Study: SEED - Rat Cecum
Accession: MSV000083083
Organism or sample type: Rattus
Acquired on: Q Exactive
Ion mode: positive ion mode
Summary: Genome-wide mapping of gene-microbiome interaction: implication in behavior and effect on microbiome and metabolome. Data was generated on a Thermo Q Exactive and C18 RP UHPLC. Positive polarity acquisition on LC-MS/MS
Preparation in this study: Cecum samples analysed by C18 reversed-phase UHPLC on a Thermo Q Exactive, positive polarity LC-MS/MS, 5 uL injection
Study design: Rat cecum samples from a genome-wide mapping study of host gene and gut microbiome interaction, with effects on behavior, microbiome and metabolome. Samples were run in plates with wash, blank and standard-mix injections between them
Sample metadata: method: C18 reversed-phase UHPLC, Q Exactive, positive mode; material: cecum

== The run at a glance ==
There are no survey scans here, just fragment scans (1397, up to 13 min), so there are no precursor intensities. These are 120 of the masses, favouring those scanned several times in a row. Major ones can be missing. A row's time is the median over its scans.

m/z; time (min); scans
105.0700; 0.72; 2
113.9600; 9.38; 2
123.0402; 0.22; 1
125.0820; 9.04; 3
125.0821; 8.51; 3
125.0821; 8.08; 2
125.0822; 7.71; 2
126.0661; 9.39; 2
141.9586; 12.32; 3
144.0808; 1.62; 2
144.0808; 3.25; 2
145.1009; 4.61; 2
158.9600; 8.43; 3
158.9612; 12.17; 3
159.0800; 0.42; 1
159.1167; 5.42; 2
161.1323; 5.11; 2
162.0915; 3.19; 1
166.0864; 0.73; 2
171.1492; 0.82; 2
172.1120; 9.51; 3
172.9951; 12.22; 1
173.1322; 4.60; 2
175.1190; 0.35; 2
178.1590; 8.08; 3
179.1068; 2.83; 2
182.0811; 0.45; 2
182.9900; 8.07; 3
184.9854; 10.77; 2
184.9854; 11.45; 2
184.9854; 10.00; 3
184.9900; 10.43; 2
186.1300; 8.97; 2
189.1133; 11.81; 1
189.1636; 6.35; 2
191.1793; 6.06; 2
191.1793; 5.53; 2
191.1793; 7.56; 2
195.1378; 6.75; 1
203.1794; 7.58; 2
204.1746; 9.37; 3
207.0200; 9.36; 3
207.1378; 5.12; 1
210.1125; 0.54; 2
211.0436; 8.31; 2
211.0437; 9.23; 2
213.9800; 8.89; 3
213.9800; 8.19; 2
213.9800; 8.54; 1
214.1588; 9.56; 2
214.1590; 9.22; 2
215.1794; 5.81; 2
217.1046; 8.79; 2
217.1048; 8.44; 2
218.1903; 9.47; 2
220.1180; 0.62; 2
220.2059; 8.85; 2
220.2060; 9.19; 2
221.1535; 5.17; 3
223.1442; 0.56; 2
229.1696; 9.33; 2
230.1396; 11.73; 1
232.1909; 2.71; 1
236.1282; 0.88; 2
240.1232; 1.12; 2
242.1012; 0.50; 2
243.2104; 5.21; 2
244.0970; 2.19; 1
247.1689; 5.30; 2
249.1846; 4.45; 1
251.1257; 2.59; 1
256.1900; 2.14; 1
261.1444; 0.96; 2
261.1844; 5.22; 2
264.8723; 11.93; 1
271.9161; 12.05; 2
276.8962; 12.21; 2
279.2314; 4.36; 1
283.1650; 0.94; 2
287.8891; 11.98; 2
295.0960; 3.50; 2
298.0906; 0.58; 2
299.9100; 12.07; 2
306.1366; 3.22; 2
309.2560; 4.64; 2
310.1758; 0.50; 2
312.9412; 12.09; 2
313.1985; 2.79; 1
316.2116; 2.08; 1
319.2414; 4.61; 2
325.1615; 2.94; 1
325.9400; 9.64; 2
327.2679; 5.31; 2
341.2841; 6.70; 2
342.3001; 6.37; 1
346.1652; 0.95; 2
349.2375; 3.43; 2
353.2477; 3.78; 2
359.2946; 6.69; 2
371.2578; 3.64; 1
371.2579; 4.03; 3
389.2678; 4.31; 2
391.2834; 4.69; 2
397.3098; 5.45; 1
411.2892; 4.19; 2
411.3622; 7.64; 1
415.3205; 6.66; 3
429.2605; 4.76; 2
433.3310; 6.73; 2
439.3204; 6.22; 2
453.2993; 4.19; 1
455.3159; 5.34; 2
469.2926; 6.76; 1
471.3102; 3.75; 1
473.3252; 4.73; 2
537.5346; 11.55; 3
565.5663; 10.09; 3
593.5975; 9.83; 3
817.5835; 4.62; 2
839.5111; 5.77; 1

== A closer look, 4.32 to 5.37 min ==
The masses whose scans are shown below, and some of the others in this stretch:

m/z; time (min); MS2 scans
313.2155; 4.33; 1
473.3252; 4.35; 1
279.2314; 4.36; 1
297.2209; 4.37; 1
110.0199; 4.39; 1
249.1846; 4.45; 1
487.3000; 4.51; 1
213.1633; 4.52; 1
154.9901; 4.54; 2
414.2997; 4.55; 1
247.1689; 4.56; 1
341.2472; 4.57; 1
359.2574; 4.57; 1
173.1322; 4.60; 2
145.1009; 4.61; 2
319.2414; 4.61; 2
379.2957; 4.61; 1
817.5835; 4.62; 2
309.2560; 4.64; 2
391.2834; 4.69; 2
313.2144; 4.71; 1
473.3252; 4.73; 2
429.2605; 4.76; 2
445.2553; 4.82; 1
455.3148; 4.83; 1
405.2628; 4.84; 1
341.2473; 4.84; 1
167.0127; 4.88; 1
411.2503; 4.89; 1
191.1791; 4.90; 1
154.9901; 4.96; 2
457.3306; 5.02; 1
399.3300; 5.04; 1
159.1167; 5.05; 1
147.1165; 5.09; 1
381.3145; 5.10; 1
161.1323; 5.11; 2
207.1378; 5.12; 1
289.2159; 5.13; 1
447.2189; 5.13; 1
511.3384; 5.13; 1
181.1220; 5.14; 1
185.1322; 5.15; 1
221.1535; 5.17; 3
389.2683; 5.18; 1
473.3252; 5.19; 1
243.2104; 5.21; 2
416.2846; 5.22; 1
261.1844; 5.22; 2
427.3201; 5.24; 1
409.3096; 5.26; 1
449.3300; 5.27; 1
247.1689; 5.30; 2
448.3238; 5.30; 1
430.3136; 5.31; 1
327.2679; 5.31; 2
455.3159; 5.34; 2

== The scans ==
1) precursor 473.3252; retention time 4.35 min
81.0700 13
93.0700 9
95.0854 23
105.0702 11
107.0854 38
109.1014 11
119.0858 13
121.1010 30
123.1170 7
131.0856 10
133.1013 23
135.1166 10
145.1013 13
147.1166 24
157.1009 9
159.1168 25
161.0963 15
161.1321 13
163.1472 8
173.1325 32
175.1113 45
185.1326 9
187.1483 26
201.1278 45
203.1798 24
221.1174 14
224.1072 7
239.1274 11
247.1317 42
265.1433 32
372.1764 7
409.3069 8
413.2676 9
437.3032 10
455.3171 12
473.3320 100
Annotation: Losses from the precursor: 2 H2O to 437.3032. By mass alone: 173.1325 C13H17+, 161.1321 C12H17+, 159.1168 C12H15+, 157.1009 C12H13+, 147.1166 C11H15+, 145.1013 C11H13+, 135.1166 C10H15+, 133.1013 C10H13+, 131.0856 C10H11+, 123.1170 C9H15+, 121.1010 C9H13+, 119.0858 C9H11+, 109.1014 C8H13+, 107.0854 C8H11+, 105.0702 C8H9+, 95.0854 C7H11+, 93.0700 C7H9+, 81.0700 C6H9+.

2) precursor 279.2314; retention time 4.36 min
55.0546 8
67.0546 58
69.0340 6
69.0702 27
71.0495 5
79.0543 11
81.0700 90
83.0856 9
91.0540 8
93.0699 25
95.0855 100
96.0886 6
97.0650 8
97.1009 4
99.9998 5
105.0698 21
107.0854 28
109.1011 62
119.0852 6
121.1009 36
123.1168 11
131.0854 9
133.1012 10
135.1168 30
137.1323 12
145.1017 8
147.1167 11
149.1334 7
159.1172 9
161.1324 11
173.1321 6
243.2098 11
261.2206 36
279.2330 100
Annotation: The ion is C18H31O2+. Likely class: Fatty Acyls.
Peak assignments: 279.2330 C18H31O2+ (precursor); 261.2206 C18H29O+ (H2O lost); 243.2098 C18H27+ (2 H2O lost); 161.1324 C12H17+ (C6H14O2 lost); 149.1334 C11H17+ (C7H14O2 lost); 147.1167 C11H15+ (C7H16O2 lost); 145.1017 C11H13+; 137.1323 C10H17+ (C8H14O2 lost); 135.1168 C10H15+ (C8H16O2 lost); 133.1012 C10H13+ (C8H18O2 lost); 131.0854 C10H11+; 123.1168 C9H15+ (C9H16O2 lost); 121.1009 C9H13+ (C9H18O2 lost); 119.0852 C9H11+ (C9H20O2 lost); 109.1011 C8H13+ (C10H18O2 lost); 107.0854 C8H11+ (C10H20O2 lost); 105.0698 C8H9+ (C10H22O2 lost); 97.1009 C7H13+ (C11H18O2 lost); 97.0650 C6H9O+ (C12H22O lost); 95.0855 C7H11+ (C11H20O2 lost); 93.0699 C7H9+ (C11H22O2 lost); 91.0540 C7H7+ (C11H24O2 lost); 83.0856 C6H11+ (C12H20O2 lost); 81.0700 C6H9+ (C12H22O2 lost); 79.0543 C6H7+; 71.0495 C4H7O+; 69.0702 C5H9+; 69.0340 C4H5O+; 67.0546 C5H7+; 55.0546 C4H7+

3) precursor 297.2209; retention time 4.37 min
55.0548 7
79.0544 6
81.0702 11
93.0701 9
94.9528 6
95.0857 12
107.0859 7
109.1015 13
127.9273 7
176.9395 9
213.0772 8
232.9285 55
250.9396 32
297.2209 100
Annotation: The ion is C21H29O+. A better scan would help confirm this.

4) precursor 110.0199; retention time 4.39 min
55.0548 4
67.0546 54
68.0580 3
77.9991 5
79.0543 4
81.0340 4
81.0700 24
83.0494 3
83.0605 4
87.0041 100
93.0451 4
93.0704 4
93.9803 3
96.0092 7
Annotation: Reads as inorganic or metal-containing ion. A better scan would help confirm this.

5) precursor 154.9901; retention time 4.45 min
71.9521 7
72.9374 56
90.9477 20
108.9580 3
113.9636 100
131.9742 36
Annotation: Reads as inorganic or metal-containing ion.

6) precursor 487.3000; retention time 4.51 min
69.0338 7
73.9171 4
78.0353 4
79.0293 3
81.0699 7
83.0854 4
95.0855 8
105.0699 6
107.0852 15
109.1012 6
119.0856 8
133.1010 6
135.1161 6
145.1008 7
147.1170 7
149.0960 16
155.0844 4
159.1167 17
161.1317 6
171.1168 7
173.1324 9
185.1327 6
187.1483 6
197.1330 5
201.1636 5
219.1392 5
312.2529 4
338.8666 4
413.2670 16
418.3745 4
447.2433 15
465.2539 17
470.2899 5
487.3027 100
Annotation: By mass alone: 173.1324 C13H17+, 171.1168 C13H15+, 159.1167 C12H15+, 149.0960 C10H13O+, 147.1170 C11H15+, 145.1008 C11H13+, 133.1010 C10H13+, 119.0856 C9H11+, 109.1012 C8H13+, 107.0852 C8H11+, 105.0699 C8H9+, 95.0855 C7H11+, 83.0854 C6H11+, 81.0699 C6H9+, 79.0293 C4H3N2+, 69.0338 C4H5O+.

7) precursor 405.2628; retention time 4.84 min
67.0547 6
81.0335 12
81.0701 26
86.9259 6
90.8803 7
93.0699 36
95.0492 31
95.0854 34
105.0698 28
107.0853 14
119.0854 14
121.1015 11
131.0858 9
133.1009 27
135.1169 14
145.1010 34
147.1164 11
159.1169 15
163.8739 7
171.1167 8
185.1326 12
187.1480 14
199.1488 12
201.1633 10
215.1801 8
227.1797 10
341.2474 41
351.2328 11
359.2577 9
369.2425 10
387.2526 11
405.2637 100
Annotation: The ion is C24H37O5+. Likely class: Steroids and steroid derivatives. A better scan would help confirm this.
Peak assignments: 405.2637 C24H37O5+ (precursor); 387.2526 C24H35O4+ (H2O lost); 369.2425 C24H33O3+ (2 H2O lost); 359.2577 C23H35O3+ (CH2O2 lost); 351.2328 C24H31O2+ (3 H2O lost); 341.2474 C23H33O2+ (CH2O2 + H2O lost); 227.1797 C17H23+ (C7H14O5 lost); 215.1801 C16H23+ (C8H14O5 lost); 201.1633 C15H21+; 199.1488 C15H19+; 187.1480 C14H19+; 185.1326 C14H17+; 171.1167 C13H15+; 159.1169 C12H15+; 147.1164 C11H15+; 145.1010 C11H13+; 135.1169 C10H15+; 133.1009 C10H13+; 131.0858 C10H11+; 121.1015 C9H13+; 119.0854 C9H11+; 107.0853 C8H11+; 105.0698 C8H9+; 95.0854 C7H11+; 95.0492 C6H7O+; 93.0699 C7H9+; 81.0701 C6H9+; 81.0335 C5H5O+; 67.0547 C5H7+

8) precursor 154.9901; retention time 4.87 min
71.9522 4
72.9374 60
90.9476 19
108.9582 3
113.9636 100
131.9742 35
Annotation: Reads as inorganic or metal-containing ion.

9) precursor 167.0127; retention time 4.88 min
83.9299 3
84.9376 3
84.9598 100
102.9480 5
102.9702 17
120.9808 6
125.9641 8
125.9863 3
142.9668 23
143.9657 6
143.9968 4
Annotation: Reads as inorganic or metal-containing ion.

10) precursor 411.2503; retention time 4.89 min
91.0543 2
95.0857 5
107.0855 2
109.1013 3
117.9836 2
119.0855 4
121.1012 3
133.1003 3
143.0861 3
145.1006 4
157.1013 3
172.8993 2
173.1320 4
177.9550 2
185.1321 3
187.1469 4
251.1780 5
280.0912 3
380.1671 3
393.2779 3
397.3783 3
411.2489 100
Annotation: Best ion formula, uncertain: C24H36NaO4+.
Peak assignments: 411.2489 C24H36NaO4+ (precursor); 185.1321 C14H17+; 173.1320 C13H17+; 157.1013 C12H13+; 145.1006 C11H13+; 143.0861 C11H11+; 133.1003 C10H13+; 121.1012 C9H13+; 119.0855 C9H11+; 109.1013 C8H13+; 107.0855 C8H11+; 95.0857 C7H11+; 91.0543 C7H7+
Structure candidates for C24H36O4 [M+Na]+, most likely first: CC(=O)C12OC(C)(C)OC1CC1C3CC=C4CC(O)CCC4(C)C3CCC12C 10%; 7alpha-hydroxy-3-oxochol-4-en-24-oate, CC(CCC(=O)O)C1CCC2C3C(O)CC4=CC(=O)CCC4(C)C3CCC12C 5%; none of these 85%

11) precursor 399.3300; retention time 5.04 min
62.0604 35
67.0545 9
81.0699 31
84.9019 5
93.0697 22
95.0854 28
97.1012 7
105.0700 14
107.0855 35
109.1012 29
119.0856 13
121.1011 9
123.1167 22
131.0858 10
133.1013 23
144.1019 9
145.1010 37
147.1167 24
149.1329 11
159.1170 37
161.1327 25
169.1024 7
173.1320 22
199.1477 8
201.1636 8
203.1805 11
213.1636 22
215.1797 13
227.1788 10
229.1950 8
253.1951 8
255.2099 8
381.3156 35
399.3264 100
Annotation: By mass alone: 173.1320 C13H17+, 161.1327 C12H17+, 159.1170 C12H15+, 149.1329 C11H17+, 147.1167 C11H15+, 145.1010 C11H13+, 144.1019 C7H14NO2+, 133.1013 C10H13+, 131.0858 C10H11+, 123.1167 C9H15+, 121.1011 C9H13+, 119.0856 C9H11+, 109.1012 C8H13+, 107.0855 C8H11+, 105.0700 C8H9+, 97.1012 C7H13+, 95.0854 C7H11+, 93.0697 C7H9+, 81.0699 C6H9+, 67.0545 C5H7+, 62.0604 C2H8NO+.

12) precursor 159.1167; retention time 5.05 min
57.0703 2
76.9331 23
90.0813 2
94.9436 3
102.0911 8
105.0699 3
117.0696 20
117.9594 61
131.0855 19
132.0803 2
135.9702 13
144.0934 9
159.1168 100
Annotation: The ion is C12H15+. A better scan would help confirm this.

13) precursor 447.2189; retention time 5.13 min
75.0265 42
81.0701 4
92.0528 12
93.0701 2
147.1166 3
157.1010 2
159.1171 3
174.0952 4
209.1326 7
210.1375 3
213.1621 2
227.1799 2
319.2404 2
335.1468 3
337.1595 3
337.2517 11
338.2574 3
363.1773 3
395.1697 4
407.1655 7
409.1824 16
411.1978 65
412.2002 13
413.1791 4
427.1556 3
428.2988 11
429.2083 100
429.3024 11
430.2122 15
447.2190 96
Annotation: Losses from the precursor: H2O to 429.2083, 2 H2O to 411.1978. Formula candidates: C25H35O5S+ 0.28.

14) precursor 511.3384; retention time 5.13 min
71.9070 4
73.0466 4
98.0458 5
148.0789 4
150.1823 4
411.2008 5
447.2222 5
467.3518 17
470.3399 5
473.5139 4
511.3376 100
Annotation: C30H48NaO5+; most likely C30H48O5 as [M+Na]+. No structure assigned.

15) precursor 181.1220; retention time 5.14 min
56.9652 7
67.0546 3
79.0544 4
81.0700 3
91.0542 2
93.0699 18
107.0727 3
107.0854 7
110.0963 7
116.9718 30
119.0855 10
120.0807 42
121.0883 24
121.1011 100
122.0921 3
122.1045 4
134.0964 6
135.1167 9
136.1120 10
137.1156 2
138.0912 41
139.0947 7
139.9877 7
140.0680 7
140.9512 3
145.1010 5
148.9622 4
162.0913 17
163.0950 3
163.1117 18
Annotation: Losses from the precursor: H2O to 163.1117, C2H4O2 to 121.1011. By mass alone: 163.1117 C11H15O+, 138.0912 C8H12NO+, 136.1120 C9H14N+, 135.1167 C10H15+, 134.0964 C9H12N+, 121.1011 C9H13+, 120.0807 C8H10N+, 119.0855 C9H11+, 110.0963 C7H12N+, 107.0854 C8H11+, 93.0699 C7H9+.

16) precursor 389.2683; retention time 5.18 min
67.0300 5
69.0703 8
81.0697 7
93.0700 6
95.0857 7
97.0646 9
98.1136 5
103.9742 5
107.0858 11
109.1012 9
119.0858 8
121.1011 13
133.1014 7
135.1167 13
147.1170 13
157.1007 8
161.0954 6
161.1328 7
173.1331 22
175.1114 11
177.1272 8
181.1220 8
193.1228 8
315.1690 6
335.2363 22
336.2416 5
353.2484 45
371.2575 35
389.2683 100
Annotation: C24H37O4+; most likely C24H36O4 as [M+H]+. No structure assigned. Likely class: Steroids and steroid derivatives.
Peak assignments: 389.2683 C24H37O4+ (precursor); 371.2575 C24H35O3+ (H2O lost); 353.2484 C24H33O2+ (2 H2O lost); 335.2363 C24H31O+ (3 H2O lost); 193.1228 C12H17O2+ (C12H20O2 lost); 181.1220 C11H17O2+; 177.1272 C12H17O+; 175.1114 C12H15O+; 173.1331 C13H17+; 161.1328 C12H17+; 161.0954 C11H13O+; 157.1007 C12H13+; 147.1170 C11H15+; 135.1167 C10H15+; 133.1014 C10H13+; 121.1011 C9H13+; 119.0858 C9H11+; 109.1012 C8H13+; 107.0858 C8H11+; 97.0646 C6H9O+; 95.0857 C7H11+; 93.0700 C7H9+; 81.0697 C6H9+; 69.0703 C5H9+
Structure candidates for C24H36O4 [M+H]+, most likely first: 7alpha-hydroxy-3-oxochol-4-en-24-oate, CC(CCC(=O)O)C1CCC2C3C(O)CC4=CC(=O)CCC4(C)C3CCC12C 20%; 3,6-Diketocholanic acid, CC(CCC(=O)O)C1CCC2C3CC(=O)C4CC(=O)CCC4(C)C3CCC12C 14%; none of these 66%

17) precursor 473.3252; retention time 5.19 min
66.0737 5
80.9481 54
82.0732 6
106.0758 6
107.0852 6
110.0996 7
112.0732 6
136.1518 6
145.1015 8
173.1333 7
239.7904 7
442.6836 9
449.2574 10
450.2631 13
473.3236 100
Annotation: Best ion formula, uncertain: C29H45O5+. A better scan would help confirm this.

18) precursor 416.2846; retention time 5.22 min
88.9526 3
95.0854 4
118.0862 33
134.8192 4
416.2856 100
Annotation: Best ion formula, uncertain: C24H40NaO4+. The selected precursor is its M+1 isotope peak.

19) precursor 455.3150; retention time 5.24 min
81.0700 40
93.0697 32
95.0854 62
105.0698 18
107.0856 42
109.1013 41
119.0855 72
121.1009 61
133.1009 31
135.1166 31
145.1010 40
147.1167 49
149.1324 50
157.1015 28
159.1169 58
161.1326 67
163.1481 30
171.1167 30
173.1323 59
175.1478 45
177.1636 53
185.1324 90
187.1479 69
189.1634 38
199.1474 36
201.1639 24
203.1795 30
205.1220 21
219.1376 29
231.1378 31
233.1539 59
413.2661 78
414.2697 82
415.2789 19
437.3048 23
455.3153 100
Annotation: The ion is C29H43O4+. A better scan would help confirm this.
Peak assignments: 455.3153 C29H43O4+ (precursor); 437.3048 C29H41O3+ (H2O lost); 233.1539 C15H21O2+; 231.1378 C15H19O2+; 219.1376 C14H19O2+; 205.1220 C13H17O2+; 203.1795 C15H23+; 201.1639 C15H21+; 199.1474 C15H19+; 189.1634 C14H21+; 187.1479 C14H19+; 185.1324 C14H17+; 177.1636 C13H21+; 175.1478 C13H19+; 173.1323 C13H17+; 171.1167 C13H15+; 163.1481 C12H19+; 161.1326 C12H17+; 159.1169 C12H15+; 157.1015 C12H13+; 149.1324 C11H17+; 147.1167 C11H15+; 145.1010 C11H13+; 135.1166 C10H15+; 133.1009 C10H13+; 121.1009 C9H13+; 119.0855 C9H11+; 109.1013 C8H13+; 107.0856 C8H11+; 105.0698 C8H9+; 95.0854 C7H11+; 93.0697 C7H9+; 81.0700 C6H9+

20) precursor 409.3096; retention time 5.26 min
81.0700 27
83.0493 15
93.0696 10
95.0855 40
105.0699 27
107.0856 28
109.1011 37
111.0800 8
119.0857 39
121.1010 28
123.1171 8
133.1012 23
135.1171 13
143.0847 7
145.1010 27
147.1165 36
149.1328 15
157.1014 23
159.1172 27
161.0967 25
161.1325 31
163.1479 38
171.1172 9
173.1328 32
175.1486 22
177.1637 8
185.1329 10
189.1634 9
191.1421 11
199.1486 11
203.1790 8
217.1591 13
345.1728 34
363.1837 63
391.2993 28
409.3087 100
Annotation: Best ion formula, uncertain: C28H41O2+.
Peak assignments: 409.3087 C28H41O2+ (precursor); 391.2993 C28H39O+ (H2O lost); 217.1591 C15H21O+ (C13H20O lost); 203.1790 C15H23+; 199.1486 C15H19+; 191.1421 C13H19O+; 189.1634 C14H21+; 185.1329 C14H17+; 177.1637 C13H21+; 175.1486 C13H19+; 173.1328 C13H17+; 171.1172 C13H15+; 163.1479 C12H19+; 161.1325 C12H17+; 161.0967 C11H13O+; 159.1172 C12H15+; 157.1014 C12H13+; 149.1328 C11H17+; 147.1165 C11H15+; 145.1010 C11H13+; 143.0847 C11H11+; 135.1171 C10H15+; 133.1012 C10H13+; 123.1171 C9H15+; 121.1010 C9H13+; 119.0857 C9H11+; 111.0800 C7H11O+; 109.1011 C8H13+; 107.0856 C8H11+; 105.0699 C8H9+; 95.0855 C7H11+; 93.0696 C7H9+; 83.0493 C5H7O+; 81.0700 C6H9+

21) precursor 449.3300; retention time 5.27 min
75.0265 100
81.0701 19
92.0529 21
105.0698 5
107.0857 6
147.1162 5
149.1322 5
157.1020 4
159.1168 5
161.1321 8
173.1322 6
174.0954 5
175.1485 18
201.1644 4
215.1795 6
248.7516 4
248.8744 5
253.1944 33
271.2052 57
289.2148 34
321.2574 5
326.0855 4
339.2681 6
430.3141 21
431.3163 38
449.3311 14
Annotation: By mass alone: 173.1322 C13H17+, 161.1321 C12H17+, 159.1168 C12H15+, 149.1322 C11H17+, 147.1162 C11H15+, 107.0857 C8H11+, 105.0698 C8H9+, 81.0701 C6H9+.

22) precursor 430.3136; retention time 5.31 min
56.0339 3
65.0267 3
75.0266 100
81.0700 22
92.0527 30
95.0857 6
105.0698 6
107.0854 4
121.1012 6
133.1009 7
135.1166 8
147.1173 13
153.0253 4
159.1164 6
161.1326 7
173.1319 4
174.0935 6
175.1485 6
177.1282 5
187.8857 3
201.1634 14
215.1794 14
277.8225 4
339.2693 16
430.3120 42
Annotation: C27H44NOS+; most likely C27H47NO3S as [M+H-2H2O]+. No structure assigned.
Peak assignments: 430.3120 C27H44NOS+ (precursor); 339.2693 C24H35O+ (C3H9NS lost); 215.1794 C16H23+; 201.1634 C15H21+; 177.1282 C12H17O+; 175.1485 C13H19+; 161.1326 C12H17+; 159.1164 C12H15+; 147.1173 C11H15+; 135.1166 C10H15+; 133.1009 C10H13+; 121.1012 C9H13+; 107.0854 C8H11+; 105.0698 C8H9+; 95.0857 C7H11+; 92.0527 C3H10NS+; 81.0700 C6H9+; 75.0266 C3H7S+
Structure candidates for C27H47NO3S [M+H-2H2O]+, most likely first: CSCCNC(=O)CCC(C)C1CCC2C3C(O)CC4CC(O)CCC4(C)C3CCC12C 24%; CSCCNC(=O)CCC(C)C1CCC2C3CC(O)C4CC(O)CCC4(C)C3CCC12C (in silico) 11%; CSCCNC(=O)CCC(C)C1CCC2C3CCC4CC(O)CCC4(C)C3CC(O)C12C 4%; none of these 61%

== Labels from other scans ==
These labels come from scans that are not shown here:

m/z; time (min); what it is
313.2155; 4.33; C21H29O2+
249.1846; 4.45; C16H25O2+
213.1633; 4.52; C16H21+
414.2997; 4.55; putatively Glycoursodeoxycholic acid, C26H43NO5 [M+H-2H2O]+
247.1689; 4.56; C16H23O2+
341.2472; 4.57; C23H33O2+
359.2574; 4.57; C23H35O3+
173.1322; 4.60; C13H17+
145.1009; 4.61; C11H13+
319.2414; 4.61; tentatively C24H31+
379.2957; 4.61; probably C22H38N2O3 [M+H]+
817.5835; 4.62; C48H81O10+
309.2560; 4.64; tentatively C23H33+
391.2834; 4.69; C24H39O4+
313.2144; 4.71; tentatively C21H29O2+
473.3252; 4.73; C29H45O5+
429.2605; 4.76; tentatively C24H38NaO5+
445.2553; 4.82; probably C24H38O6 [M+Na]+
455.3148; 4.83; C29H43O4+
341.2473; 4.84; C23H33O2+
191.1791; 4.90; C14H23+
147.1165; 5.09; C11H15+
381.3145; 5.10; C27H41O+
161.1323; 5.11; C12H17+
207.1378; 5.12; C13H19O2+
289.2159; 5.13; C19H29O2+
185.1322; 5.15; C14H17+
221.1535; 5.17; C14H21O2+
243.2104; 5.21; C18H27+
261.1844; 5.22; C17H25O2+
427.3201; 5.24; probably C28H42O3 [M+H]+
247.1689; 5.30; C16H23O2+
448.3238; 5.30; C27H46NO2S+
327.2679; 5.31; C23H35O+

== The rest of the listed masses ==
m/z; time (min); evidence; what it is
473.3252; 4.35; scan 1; unknown
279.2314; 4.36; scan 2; C18H31O2+
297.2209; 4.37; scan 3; probably C21H29O+
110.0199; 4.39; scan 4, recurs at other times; probably an inorganic or metal-containing ion (perhaps background, or a peak's tail)
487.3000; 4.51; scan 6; unknown
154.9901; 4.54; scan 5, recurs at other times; probably an inorganic or metal-containing ion (perhaps background, or a peak's tail)
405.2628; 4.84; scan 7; probably C24H37O5+
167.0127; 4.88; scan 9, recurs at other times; probably an inorganic or metal-containing ion (perhaps background, or a peak's tail)
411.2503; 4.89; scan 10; tentatively C24H36NaO4+
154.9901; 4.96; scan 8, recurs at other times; probably an inorganic or metal-containing ion (perhaps background, or a peak's tail)
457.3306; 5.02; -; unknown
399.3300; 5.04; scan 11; unknown
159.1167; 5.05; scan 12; probably C12H15+
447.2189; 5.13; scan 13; unknown
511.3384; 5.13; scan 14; probably C30H48O5 [M+Na]+
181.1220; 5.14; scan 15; unknown
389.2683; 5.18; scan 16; probably C24H36O4 [M+H]+
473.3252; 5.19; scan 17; tentatively C29H45O5+
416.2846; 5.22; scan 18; perhaps an isotope peak of C24H40NaO4+
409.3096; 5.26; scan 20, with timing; probably [M+H-H2O]+ of the molecule that gives 427.3201 (C28H42O3)
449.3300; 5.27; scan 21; unknown
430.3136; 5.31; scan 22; probably C27H47NO3S [M+H-2H2O]+
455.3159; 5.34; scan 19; probably C29H43O4+

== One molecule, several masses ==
- At 5.24 min, 2 masses probably come from one molecule, C28H42O3: 427.3201 [M+H]+ and 409.3096 [M+H-H2O]+.